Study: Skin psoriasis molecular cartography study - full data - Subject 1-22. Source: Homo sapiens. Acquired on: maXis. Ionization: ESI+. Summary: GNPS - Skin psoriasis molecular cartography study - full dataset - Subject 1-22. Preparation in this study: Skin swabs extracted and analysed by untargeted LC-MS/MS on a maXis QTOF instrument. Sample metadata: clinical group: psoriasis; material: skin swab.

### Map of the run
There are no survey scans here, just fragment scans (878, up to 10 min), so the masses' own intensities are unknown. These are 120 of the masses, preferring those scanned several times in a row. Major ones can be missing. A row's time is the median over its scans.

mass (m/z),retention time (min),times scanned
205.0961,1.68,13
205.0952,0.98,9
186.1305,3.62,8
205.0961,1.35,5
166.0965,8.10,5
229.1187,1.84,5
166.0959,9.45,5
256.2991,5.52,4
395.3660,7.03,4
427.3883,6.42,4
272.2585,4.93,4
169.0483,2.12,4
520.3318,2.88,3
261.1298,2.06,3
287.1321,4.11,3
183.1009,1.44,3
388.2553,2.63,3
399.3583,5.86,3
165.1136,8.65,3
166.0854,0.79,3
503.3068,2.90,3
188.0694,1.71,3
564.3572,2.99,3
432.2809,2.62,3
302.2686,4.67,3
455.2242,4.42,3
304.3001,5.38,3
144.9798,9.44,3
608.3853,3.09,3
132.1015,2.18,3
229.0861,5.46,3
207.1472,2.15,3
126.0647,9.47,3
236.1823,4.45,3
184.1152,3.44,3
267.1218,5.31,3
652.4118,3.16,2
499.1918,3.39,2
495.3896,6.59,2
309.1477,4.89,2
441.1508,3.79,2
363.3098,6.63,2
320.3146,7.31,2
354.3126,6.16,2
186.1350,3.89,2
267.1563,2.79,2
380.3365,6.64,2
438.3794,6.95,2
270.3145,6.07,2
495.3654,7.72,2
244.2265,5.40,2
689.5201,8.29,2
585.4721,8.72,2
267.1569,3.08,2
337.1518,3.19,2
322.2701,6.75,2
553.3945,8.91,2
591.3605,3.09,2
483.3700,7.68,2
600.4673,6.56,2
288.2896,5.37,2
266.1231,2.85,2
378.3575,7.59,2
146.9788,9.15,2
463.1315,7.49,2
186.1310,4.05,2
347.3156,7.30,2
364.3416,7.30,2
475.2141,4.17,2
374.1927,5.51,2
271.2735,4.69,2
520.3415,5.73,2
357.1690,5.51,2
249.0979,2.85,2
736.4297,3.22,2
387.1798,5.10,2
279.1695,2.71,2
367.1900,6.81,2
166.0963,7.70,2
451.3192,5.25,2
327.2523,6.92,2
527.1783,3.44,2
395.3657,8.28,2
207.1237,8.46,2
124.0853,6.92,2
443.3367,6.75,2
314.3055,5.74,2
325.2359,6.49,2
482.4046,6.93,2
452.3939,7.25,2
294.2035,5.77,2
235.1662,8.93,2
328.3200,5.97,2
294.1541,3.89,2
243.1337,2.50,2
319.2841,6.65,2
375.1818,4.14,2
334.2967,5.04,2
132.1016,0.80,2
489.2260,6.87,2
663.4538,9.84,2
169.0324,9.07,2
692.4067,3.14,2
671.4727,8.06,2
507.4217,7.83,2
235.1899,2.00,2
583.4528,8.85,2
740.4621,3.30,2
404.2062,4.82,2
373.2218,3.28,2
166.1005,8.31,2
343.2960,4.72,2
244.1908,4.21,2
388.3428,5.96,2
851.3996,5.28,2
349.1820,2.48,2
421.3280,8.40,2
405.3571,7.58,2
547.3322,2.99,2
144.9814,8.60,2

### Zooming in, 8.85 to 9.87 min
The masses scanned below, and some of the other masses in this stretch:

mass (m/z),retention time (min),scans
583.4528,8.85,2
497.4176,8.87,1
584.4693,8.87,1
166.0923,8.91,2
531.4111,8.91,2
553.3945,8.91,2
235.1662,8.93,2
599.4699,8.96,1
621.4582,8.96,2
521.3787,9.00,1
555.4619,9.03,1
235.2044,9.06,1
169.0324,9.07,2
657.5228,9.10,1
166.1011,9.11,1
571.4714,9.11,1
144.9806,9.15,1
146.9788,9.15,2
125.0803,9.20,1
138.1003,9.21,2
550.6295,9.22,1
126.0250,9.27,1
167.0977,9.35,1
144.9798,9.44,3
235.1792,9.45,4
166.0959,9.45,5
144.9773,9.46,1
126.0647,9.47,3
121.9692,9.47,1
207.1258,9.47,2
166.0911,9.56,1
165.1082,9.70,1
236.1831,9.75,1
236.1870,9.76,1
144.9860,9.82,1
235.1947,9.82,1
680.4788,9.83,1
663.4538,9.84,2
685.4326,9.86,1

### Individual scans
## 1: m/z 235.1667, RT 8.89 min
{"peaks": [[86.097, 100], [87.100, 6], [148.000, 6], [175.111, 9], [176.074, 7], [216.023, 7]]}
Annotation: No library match. No formula scored well. By mass alone: 86.097 C5H12N+. Often a marker: 86.097 (leucine or isoleucine immonium); isomers are possible.

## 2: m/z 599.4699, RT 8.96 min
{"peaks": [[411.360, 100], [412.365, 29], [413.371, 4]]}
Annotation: Ion C38H63O5+, likely [M+H]+ of C38H62O5; structure open. Estimated probability 0.74.
Chance of each structure for C38H62O5 [M+H]+: CCC(CCC(C)C1CCC2C3C(=O)C=C4CC(OC(=O)CCCCCCCC(=O)O)CCC4(C)C3CCC12C)C(C)C (in silico) 0.15; not listed 0.85
Annotated peaks: 411.360: C29H47O+

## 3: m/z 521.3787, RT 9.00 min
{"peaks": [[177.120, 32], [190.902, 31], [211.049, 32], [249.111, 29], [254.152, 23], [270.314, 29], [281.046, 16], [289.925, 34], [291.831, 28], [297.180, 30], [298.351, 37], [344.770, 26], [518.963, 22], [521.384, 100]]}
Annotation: Ion formula probably C29H54NaO6+. A better scan would help confirm this. Much of the strong signal is not assigned to this ion.

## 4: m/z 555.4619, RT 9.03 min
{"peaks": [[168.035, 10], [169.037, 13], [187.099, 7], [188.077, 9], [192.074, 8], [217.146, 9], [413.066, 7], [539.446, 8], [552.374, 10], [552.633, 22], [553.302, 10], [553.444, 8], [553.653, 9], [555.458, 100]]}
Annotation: Ion formula probably C33H63O6+. A better scan would help confirm this.

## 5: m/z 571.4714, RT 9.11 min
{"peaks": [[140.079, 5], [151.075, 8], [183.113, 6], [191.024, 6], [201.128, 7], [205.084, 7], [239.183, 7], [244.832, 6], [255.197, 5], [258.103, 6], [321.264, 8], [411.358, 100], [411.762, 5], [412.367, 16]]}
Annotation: Ion formula probably C37H63O4+. A better scan would help confirm this.

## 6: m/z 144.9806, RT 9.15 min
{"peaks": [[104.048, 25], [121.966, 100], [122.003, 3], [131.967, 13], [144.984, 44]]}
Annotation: Ion formula probably C2H7ClO3P+. A better scan would help confirm this. Much of the strong signal is not assigned to this ion.

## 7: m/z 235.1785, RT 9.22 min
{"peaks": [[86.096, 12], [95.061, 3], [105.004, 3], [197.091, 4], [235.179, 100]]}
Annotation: Ion formula probably C14H23N2O+. A better scan would help confirm this. Estimated probability 0.55.
Annotated peaks: 86.096: C5H12N+; 95.061: C5H7N2+; 235.179: C14H23N2O+ (precursor)

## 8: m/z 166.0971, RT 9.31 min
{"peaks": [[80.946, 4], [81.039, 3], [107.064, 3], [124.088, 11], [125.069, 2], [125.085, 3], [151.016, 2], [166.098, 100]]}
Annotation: Ion formula probably C8H12N3O+. A better scan would help confirm this.

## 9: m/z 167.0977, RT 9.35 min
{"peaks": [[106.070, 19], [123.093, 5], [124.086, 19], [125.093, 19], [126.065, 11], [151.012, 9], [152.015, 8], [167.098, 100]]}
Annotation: Ion formula probably C6H13N3NaO+. What was isolated is the M+1 isotope of that ion.

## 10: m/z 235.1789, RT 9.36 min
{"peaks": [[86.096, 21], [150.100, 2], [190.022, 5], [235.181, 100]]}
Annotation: Ion C14H23N2O+, likely [M+H]+ of C14H22N2O; structure open. Estimated probability 0.80.
Annotated peaks: 86.096: C5H12N+; 235.181: C14H23N2O+ (precursor)

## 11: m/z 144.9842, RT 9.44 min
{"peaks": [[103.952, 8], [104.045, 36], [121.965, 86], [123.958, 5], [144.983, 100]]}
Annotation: Ion formula probably C5H2N2NaS+. A better scan would help confirm this. Much of the strong signal is not assigned to this ion.

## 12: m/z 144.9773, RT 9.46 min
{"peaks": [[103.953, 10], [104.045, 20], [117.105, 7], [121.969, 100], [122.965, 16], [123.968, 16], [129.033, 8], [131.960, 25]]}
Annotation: Reads as inorganic or metal-containing ion. Estimated probability 0.80.

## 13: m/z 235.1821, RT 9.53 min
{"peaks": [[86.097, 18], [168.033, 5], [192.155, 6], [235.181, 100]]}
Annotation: Ion C14H23N2O+, likely [M+H]+ of C14H22N2O; structure open. A better scan would help confirm this. Estimated probability 0.74.
Annotated peaks: 86.097: C5H12N+; 235.181: C14H23N2O+ (precursor)

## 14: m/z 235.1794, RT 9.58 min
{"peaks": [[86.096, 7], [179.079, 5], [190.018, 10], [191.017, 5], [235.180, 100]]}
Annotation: Ion formula probably C14H23N2O+.

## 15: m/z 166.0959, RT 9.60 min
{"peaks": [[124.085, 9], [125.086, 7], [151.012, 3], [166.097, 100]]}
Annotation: Ion formula probably C8H12N3O+. A better scan would help confirm this.

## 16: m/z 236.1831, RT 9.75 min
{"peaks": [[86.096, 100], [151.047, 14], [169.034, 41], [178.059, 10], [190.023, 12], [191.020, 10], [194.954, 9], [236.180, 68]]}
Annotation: Ion C14H23N2O+, likely [M+H]+ of C14H22N2O; structure open. What was isolated is the M+1 isotope of that ion. Estimated probability 0.72.

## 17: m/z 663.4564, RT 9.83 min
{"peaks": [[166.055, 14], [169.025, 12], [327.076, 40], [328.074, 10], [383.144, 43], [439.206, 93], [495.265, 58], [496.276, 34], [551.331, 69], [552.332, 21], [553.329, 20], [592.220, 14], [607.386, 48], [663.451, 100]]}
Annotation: Likely Tris(2,4-di-tert-butylphenyl)phosphate, CC(C)(C)c1ccc(OP(=O)(Oc2ccc(C(C)(C)C)cc2C(C)(C)C)Oc2ccc(C(C)(C)C)cc2C(C)(C)C)c(C(C)(C)C)c1 (C42H63O4P, [M+H]+).

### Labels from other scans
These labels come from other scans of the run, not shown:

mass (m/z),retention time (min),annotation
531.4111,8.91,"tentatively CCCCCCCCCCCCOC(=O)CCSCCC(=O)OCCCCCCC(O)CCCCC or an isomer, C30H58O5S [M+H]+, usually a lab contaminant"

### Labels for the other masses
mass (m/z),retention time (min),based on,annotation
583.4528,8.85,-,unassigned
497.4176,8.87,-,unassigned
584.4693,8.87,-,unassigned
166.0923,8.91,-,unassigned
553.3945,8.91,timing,"probably [M+Na]+ of the molecule that gives 531.4111 (tentatively CCCCCCCCCCCCOC(=O)CCSCCC(=O)OCCCCCCC(O)CCCCC or an isomer), usually a lab contaminant"
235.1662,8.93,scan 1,unassigned
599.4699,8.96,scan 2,probably C38H62O5 [M+H]+
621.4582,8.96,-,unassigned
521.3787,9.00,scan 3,tentatively C29H54NaO6+ (the spectrum may be mixed)
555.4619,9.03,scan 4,tentatively C33H63O6+
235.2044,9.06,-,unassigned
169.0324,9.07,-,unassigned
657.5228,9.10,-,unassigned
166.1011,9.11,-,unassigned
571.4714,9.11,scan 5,tentatively C37H63O4+
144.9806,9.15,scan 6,tentatively C2H7ClO3P+ (the spectrum may be mixed)
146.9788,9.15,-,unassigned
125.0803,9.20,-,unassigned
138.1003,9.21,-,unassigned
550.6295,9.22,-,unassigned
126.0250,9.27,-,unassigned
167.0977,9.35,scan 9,perhaps an isotope peak of C6H13N3NaO+
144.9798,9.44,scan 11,tentatively C5H2N2NaS+ (the spectrum may be mixed)
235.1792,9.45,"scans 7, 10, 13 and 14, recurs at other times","probably C14H22N2O [M+H]+ (perhaps background, or a peak's tail)"
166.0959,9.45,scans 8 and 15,tentatively C8H12N3O+
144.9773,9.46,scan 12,probably an inorganic or metal-containing ion
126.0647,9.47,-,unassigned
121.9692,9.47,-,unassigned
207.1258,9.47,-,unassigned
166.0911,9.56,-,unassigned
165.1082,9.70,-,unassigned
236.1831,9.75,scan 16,perhaps an isotope peak of C14H23N2O+
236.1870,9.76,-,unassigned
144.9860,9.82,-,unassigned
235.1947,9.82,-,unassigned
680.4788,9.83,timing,"probably [M+NH4]+ of the molecule that gives 663.4538 (likely Tris(2,4-di-tert-butylphenyl)phosphate), usually a lab contaminant"
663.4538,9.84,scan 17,"likely Tris(2,4-di-tert-butylphenyl)phosphate, C42H63O4P [M+H]+, usually a lab contaminant"
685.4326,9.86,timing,"probably [M+Na]+ of the molecule that gives 663.4538 (likely Tris(2,4-di-tert-butylphenyl)phosphate), usually a lab contaminant"

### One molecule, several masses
- At 8.91 min, 2 masses probably come from one molecule, tentatively CCCCCCCCCCCCOC(=O)CCSCCC(=O)OCCCCCCC(O)CCCCC or an isomer (C30H58O5S), usually a lab contaminant: 531.4111 [M+H]+ and 553.3945 [M+Na]+.
- At 9.84 min, 3 masses probably come from one molecule, likely Tris(2,4-di-tert-butylphenyl)phosphate (C42H63O4P), usually a lab contaminant: 663.4538 [M+H]+, 685.4326 [M+Na]+ and 680.4788 [M+NH4]+.